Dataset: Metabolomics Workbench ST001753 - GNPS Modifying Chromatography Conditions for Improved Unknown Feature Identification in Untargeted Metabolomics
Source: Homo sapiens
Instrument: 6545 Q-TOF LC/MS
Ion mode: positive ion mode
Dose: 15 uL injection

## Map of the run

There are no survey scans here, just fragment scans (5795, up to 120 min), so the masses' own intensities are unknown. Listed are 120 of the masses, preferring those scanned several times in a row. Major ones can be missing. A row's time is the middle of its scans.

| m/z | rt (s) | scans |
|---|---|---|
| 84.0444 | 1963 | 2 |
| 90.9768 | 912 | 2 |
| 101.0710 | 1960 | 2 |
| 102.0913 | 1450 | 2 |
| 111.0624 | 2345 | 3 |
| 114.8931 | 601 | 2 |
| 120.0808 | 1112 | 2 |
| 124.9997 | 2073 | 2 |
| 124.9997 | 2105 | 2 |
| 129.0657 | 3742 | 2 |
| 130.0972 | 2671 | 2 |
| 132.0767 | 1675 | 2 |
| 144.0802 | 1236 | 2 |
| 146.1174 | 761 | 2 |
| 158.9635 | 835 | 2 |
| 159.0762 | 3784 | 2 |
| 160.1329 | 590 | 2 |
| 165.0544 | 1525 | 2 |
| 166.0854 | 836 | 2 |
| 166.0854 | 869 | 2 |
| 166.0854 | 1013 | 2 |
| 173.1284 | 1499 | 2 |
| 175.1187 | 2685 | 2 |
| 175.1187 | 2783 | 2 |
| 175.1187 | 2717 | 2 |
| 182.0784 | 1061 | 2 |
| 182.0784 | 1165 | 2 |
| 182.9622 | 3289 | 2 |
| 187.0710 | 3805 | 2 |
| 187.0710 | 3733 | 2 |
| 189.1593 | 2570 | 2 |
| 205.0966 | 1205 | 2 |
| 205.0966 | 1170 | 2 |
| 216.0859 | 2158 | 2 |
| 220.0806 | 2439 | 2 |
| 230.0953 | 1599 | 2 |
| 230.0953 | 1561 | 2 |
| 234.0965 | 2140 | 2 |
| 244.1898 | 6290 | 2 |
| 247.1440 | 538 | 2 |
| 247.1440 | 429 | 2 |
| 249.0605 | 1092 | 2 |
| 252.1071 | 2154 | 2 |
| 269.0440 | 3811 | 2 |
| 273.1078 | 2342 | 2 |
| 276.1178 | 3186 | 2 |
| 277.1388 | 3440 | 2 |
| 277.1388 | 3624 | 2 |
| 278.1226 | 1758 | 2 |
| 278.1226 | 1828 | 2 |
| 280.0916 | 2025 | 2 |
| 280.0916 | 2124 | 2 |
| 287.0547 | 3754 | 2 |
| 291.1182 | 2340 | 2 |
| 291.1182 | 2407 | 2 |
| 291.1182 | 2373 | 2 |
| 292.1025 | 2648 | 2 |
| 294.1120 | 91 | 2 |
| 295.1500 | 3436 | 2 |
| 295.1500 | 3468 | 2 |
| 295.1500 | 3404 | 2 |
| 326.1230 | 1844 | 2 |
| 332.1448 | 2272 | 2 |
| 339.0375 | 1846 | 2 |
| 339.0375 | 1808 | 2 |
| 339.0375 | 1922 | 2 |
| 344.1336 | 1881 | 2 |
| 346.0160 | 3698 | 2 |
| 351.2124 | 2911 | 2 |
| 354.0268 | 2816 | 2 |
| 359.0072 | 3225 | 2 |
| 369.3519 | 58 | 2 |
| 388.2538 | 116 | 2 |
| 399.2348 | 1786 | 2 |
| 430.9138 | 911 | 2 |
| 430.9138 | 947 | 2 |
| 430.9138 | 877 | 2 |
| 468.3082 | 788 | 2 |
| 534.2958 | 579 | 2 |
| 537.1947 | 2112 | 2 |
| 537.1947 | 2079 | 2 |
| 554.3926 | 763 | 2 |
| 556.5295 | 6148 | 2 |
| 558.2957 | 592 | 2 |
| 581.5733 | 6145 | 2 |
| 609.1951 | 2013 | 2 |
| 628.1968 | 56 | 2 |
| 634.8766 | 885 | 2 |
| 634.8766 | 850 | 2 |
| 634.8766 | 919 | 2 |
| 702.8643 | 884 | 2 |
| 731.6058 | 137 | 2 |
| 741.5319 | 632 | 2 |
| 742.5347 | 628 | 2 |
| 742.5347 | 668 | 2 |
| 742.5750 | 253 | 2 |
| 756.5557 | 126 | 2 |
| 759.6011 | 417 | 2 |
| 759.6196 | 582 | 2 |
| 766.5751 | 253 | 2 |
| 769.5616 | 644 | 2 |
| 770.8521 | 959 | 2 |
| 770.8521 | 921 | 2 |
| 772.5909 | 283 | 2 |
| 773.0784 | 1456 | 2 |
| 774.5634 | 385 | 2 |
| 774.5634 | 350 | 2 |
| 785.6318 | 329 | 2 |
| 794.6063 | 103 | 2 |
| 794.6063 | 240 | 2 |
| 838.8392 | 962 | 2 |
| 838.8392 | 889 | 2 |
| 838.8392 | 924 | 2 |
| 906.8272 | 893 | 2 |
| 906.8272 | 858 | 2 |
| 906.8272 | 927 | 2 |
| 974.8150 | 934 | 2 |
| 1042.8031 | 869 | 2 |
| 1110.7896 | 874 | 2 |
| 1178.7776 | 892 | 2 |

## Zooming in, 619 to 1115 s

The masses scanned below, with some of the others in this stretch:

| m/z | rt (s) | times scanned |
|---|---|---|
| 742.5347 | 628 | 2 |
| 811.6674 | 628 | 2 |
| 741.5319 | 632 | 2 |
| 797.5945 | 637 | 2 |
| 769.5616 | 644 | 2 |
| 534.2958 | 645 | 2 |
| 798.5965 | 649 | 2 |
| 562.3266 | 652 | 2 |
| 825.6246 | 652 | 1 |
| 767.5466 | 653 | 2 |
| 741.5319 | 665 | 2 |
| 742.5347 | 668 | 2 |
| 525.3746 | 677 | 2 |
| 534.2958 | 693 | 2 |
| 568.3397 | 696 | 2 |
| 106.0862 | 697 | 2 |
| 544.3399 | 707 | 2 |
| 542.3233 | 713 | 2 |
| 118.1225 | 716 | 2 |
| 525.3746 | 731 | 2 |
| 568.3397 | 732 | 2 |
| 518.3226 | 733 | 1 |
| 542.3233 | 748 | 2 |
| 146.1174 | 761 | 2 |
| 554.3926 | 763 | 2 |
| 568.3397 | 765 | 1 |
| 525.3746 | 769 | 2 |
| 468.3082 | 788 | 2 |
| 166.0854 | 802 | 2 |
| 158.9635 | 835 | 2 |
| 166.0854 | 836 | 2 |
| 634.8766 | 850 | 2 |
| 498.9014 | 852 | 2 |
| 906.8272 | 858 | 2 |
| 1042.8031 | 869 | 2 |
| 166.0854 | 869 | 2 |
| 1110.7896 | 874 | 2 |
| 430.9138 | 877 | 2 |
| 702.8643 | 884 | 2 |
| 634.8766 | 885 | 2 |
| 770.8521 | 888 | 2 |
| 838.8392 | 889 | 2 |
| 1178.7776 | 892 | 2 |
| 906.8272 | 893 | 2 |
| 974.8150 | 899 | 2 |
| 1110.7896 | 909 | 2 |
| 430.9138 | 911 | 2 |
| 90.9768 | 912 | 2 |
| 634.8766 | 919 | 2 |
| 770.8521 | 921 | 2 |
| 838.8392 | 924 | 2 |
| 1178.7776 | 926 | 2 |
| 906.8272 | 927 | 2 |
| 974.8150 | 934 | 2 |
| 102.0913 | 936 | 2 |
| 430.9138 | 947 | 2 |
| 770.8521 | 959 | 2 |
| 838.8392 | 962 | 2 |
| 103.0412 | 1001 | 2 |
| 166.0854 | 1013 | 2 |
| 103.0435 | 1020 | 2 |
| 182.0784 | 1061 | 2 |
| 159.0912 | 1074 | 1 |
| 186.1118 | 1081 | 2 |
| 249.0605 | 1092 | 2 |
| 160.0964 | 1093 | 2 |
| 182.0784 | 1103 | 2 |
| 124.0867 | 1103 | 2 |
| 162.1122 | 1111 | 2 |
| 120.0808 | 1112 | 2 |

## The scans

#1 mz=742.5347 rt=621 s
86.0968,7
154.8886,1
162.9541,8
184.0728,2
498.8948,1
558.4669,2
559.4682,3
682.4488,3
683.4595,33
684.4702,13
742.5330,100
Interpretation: Likely formula C39H78NO8P ([M+Na]+, ion C39H78NNaO8P+). Likely class: Glycerophospholipids.
Peak assignments:
86.0968 C5H12N+
683.4595 C36H69NaO8P+
742.5330 C39H78NNaO8P+ precursor

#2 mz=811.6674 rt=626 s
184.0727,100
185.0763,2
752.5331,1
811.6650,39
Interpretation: Likely formula C47H91N2O6P ([M+H]+, ion C47H92N2O6P+).
Peak assignments:
184.0727 C5H15NO4P+
811.6650 C47H92N2O6P+ precursor

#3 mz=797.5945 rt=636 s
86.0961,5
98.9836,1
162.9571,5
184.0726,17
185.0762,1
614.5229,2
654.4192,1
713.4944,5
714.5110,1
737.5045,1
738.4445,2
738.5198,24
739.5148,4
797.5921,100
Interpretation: Precursor loses C3H9N to 738.5198. By mass alone: 86.0961 C5H12N+.

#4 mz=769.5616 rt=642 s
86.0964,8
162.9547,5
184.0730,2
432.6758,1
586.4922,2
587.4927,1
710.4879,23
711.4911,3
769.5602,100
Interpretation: Precursor loses C3H9N to 710.4879. By mass alone: 86.0964 C5H12N+.

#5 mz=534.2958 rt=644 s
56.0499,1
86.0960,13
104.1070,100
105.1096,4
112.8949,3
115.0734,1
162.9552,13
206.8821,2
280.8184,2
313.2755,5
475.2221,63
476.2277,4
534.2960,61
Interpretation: Likely the lipid LPC 16:0 (C24H50NO7P, [M+K]+).
Peak assignments:
86.0960 C5H12N+
104.1070 C5H14NO+
162.9552 C2H5KO4P+
475.2221 C21H41KO7P+
534.2960 C24H50KNO7P+ precursor

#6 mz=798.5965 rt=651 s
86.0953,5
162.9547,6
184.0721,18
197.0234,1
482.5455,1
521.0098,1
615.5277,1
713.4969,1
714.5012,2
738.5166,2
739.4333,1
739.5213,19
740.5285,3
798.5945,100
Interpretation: Precursor loses C3H9N to 739.5213. By mass alone: 86.0953 C5H12N+.

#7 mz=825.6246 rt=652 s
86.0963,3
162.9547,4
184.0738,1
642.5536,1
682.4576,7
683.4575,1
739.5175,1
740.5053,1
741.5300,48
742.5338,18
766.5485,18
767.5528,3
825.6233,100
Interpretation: Precursor loses C3H9N to 766.5485. By mass alone: 86.0963 C5H12N+.

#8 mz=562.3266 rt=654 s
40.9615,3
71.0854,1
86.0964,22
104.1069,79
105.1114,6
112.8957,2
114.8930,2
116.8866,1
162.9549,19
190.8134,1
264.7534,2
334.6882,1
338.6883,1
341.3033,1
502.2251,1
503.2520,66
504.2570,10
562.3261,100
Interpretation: Likely the lipid LPC 18:0 (C26H54NO7P, [M+K]+).
Peak assignments:
86.0964 C5H12N+
104.1069 C5H14NO+
162.9549 C2H5KO4P+
503.2520 C23H45KO7P+
562.3261 C26H54KNO7P+ precursor

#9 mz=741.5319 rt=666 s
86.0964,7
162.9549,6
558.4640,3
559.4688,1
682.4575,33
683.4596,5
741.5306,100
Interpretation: Precursor loses C3H9N to 682.4575. By mass alone: 86.0964 C5H12N+.

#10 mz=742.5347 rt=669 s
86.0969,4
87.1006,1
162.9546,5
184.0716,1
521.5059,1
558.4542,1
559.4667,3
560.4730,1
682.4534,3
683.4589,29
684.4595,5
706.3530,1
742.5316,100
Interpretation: Likely formula C39H78NO8P ([M+Na]+, ion C39H78NNaO8P+). Likely class: Glycerophospholipids.
Peak assignments:
86.0969 C5H12N+
683.4589 C36H69NaO8P+
742.5316 C39H78NNaO8P+ precursor

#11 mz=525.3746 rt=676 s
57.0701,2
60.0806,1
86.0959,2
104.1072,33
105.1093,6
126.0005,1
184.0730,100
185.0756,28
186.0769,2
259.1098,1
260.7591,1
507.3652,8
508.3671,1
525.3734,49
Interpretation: The ion is C26H55NO7P+. The selected precursor is its M+1 isotope peak.

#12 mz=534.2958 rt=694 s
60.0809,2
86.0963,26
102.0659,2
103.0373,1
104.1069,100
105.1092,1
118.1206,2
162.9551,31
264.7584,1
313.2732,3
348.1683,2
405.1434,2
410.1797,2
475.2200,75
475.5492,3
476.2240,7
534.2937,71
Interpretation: A weak lead: LPC 16:0, C24H50NO7P, [M+K]+.
Peak assignments:
86.0963 C5H12N+
104.1069 C5H14NO+
162.9551 C2H5KO4P+
475.2200 C21H41KO7P+
534.2937 C24H50KNO7P+ precursor

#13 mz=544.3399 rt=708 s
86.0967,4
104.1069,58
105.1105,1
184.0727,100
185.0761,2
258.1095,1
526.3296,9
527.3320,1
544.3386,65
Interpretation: Ion formula probably C26H52NNaO7P+. This ion alone may not settle the call.
Peak assignments:
86.0967 C5H12N+
104.1069 C5H14NO+
526.3296 C26H50NNaO6P+
544.3386 C26H52NNaO7P+ precursor

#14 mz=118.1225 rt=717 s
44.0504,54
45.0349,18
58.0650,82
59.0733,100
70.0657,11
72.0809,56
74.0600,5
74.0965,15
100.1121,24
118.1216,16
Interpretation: [M+H]+ of C6H15NO, probably N,N-Diethylethanolamine, CCN(CC)CCO. Likely class: Organonitrogen compounds.
Candidates for C6H15NO [M+H]+, with the chance of each:
0.80 N,N-Diethylethanolamine, CCN(CC)CCO
0.20 not listed
Peak assignments:
44.0504 C2H6N+
58.0650 C3H8N+
70.0657 C4H8N+
72.0809 C4H10N+
74.0600 C3H8NO+
74.0965 C4H12N+
100.1121 C6H14N+
118.1216 C6H16NO+ precursor

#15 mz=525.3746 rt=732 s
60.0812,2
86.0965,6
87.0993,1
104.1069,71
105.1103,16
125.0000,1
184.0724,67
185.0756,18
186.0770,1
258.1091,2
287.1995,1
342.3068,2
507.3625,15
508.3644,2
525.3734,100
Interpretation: The ion is C26H55NO7P+. The selected precursor is its M+1 isotope peak.

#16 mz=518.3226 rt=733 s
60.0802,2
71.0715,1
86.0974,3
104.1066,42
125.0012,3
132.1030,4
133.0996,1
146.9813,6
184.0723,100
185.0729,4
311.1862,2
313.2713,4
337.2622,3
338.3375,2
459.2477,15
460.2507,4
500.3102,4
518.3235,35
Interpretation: Likely formula C26H48NO7P ([M+H]+, ion C26H49NO7P+).
Peak assignments:
104.1066 C5H14NO+
184.0723 C5H15NO4P+
459.2477 C23H40O7P+
518.3235 C26H49NO7P+ precursor

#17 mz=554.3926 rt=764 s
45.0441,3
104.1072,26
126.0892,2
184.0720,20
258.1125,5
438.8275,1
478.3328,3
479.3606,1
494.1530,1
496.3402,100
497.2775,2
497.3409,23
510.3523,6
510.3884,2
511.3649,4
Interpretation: Ion formula probably C26H57N3O7P+.
Peak assignments:
104.1072 C5H14NO+
258.1125 C15H16NO3+
496.3402 C24H51NO7P+
510.3523 C25H53NO7P+

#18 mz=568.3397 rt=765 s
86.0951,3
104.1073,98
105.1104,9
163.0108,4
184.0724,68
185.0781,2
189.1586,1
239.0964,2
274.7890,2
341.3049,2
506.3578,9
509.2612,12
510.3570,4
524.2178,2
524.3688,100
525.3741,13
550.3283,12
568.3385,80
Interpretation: The ion is C30H51NO7P+. A better scan would help confirm this.
Peak assignments:
104.1073 C5H14NO+
184.0724 C5H15NO4P+
550.3283 C30H49NO6P+
568.3385 C30H51NO7P+ precursor

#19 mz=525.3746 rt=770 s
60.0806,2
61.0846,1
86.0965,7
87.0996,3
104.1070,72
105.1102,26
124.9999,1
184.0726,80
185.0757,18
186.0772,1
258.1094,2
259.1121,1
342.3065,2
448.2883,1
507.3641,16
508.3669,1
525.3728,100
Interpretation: The ion is C26H55NO7P+. Likely class: Glycerophospholipids. The selected precursor is its M+1 isotope peak.

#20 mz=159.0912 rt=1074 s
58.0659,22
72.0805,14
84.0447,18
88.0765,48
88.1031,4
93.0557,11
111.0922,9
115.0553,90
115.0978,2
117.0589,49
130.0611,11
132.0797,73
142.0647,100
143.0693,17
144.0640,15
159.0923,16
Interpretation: Likely formula C10H10N2 ([M+H]+, ion C10H11N2+). A better scan would help confirm this.
Candidates for C10H10N2 [M+H]+, with the chance of each:
0.23 1,2,3,4-tetrahydropyrrolo[2,3-b]indole, c1ccc2c3c([nH]c2c1)NCC3
0.06 4-(1H-pyridin-4-ylidene)-1H-pyridine, C1=CC(=C2C=CNC=C2)C=CN1
0.04 3-(aziridin-2-yl)-1H-indole, c1ccc2c(C3CN3)c[nH]c2c1
0.04 1,2,3,4-tetrahydropyrrolo[3,4-b]indole, c1ccc2c3c([nH]c2c1)CNC3
0.03 2-(1H-indol-3-yl)ethanimine, N=CCc1c[nH]c2ccccc12
0.60 not listed
Peak assignments:
115.0553 C9H7+
132.0797 C9H10N+
142.0647 C10H8N+
159.0923 C10H11N2+ precursor

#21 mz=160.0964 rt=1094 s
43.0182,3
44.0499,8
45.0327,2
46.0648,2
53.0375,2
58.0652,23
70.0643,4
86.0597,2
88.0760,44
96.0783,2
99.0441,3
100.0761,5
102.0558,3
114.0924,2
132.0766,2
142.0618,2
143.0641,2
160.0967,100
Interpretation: Tentative: Betonicine (C7H13NO3, [M+H]+), C[N+]1(C)CC(O)CC1C(=O)[O-], or a close isomer.
Peak assignments:
43.0182 C2H3O+
44.0499 C2H6N+
45.0327 C2H5O+
46.0648 C2H8N+
53.0375 C4H5+
58.0652 C3H8N+
70.0643 C4H8N+
86.0597 C4H8NO+
88.0760 C4H10NO+
100.0761 C5H10NO+
102.0558 C4H8NO2+
160.0967 C7H14NO3+ precursor

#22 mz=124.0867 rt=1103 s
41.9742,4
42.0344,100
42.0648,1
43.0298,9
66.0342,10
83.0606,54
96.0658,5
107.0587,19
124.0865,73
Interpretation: The ion is C6H10N3+.
Peak assignments:
42.0344 C2H4N+
66.0342 C4H4N+
83.0606 C4H7N2+
124.0865 C6H10N3+ precursor

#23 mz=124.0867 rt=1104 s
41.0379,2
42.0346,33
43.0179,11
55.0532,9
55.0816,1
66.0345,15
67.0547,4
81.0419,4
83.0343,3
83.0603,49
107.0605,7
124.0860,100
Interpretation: The ion is C6H10N3+.
Peak assignments:
42.0346 C2H4N+
55.0532 C4H7+
66.0345 C4H4N+
67.0547 C5H7+
83.0603 C4H7N2+
107.0605 C6H7N2+
124.0860 C6H10N3+ precursor

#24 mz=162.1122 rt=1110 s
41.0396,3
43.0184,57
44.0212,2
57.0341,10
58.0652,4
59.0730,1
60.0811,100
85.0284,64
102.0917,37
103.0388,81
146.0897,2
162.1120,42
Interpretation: The ion is C7H16NO3+. Likely class: Organonitrogen compounds.
Peak assignments:
43.0184 C2H3O+
57.0341 C3H5O+
58.0652 C3H8N+
60.0811 C3H10N+
85.0284 C4H5O2+
102.0917 C5H12NO+
103.0388 C4H7O3+
162.1120 C7H16NO3+ precursor

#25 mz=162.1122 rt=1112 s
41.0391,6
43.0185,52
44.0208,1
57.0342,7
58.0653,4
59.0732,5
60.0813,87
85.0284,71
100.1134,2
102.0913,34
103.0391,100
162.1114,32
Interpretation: The ion is C7H16NO3+. Likely class: Organonitrogen compounds.
Peak assignments:
41.0391 C3H5+
43.0185 C2H3O+
57.0342 C3H5O+
60.0813 C3H10N+
85.0284 C4H5O2+
102.0913 C5H12NO+
103.0391 C4H7O3+
162.1114 C7H16NO3+ precursor

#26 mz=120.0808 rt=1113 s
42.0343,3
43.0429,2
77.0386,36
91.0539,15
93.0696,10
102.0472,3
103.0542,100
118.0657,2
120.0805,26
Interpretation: The ion is C8H10N+.
Peak assignments:
77.0386 C6H5+
91.0539 C7H7+
93.0696 C7H9+
103.0542 C8H7+
120.0805 C8H10N+ precursor

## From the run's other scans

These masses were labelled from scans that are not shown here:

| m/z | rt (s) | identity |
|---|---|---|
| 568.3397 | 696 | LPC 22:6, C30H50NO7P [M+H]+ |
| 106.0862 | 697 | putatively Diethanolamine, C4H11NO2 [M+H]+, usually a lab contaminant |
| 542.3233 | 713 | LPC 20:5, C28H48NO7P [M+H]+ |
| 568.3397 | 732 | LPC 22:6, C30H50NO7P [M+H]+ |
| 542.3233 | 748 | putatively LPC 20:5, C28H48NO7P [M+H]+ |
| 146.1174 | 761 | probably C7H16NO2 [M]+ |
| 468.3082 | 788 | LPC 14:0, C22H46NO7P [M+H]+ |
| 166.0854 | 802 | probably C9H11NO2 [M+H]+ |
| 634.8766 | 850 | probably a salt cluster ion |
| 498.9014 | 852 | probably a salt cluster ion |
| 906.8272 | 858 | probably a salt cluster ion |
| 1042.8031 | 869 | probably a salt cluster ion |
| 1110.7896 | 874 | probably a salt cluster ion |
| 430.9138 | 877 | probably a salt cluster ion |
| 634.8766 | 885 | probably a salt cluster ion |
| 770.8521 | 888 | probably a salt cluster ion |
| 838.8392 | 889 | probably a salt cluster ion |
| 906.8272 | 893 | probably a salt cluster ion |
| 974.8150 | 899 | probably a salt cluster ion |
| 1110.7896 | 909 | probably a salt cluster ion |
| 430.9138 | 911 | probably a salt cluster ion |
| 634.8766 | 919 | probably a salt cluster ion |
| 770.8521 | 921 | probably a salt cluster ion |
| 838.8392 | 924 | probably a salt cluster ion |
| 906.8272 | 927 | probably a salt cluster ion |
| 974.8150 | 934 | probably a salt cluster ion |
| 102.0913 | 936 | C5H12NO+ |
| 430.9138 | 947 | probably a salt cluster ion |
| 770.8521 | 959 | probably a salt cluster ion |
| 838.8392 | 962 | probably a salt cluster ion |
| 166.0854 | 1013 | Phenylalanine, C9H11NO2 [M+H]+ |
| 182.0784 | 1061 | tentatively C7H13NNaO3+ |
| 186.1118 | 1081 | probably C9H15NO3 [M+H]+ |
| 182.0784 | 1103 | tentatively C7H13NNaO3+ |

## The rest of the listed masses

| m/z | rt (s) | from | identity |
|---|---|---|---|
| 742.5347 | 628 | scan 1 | probably C39H78NO8P [M+Na]+ |
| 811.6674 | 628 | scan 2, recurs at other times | probably C47H91N2O6P [M+H]+ (perhaps background, or a peak's tail) |
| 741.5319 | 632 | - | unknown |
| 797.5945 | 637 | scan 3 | unknown |
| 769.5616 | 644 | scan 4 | unknown |
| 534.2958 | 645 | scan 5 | likely LPC 16:0, C24H50NO7P [M+K]+ |
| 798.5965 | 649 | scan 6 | unknown |
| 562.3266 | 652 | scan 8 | likely LPC 18:0, C26H54NO7P [M+K]+ |
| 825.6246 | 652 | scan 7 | unknown |
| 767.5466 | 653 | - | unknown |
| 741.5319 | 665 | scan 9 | unknown |
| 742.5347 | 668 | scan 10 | probably C39H78NO8P [M+Na]+ |
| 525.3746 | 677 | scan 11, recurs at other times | perhaps an isotope peak of C26H55NO7P+ (perhaps background, or a peak's tail) |
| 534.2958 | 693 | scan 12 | tentatively LPC 16:0, C24H50NO7P [M+K]+ |
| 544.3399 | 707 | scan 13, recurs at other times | tentatively C26H52NNaO7P+ (perhaps background, or a peak's tail) |
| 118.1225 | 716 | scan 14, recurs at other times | likely N,N-Diethylethanolamine, C6H15NO [M+H]+, usually a lab contaminant (perhaps background, or a peak's tail) |
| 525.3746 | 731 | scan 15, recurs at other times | perhaps an isotope peak of C26H55NO7P+ (perhaps background, or a peak's tail) |
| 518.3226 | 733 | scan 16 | probably C26H48NO7P [M+H]+ |
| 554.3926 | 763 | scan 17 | tentatively C26H57N3O7P+ |
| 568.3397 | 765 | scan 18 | probably C30H51NO7P+ |
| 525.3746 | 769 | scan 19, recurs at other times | perhaps an isotope peak of C26H55NO7P+ (perhaps background, or a peak's tail) |
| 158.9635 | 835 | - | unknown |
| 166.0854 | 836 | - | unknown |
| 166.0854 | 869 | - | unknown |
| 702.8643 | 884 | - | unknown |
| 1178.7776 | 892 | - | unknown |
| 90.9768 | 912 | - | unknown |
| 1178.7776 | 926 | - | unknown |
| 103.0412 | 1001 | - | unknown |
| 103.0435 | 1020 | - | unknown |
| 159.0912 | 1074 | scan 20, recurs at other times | probably C10H10N2 [M+H]+ (perhaps background, or a peak's tail) |
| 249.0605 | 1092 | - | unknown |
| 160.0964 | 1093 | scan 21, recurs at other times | tentatively Betonicine or an isomer, C7H13NO3 [M+H]+ (perhaps background, or a peak's tail) |
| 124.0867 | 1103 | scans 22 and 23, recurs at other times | C6H10N3+ (perhaps background, or a peak's tail) |
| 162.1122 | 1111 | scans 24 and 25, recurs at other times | C7H16NO3+ (perhaps background, or a peak's tail) |
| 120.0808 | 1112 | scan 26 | C8H10N+ |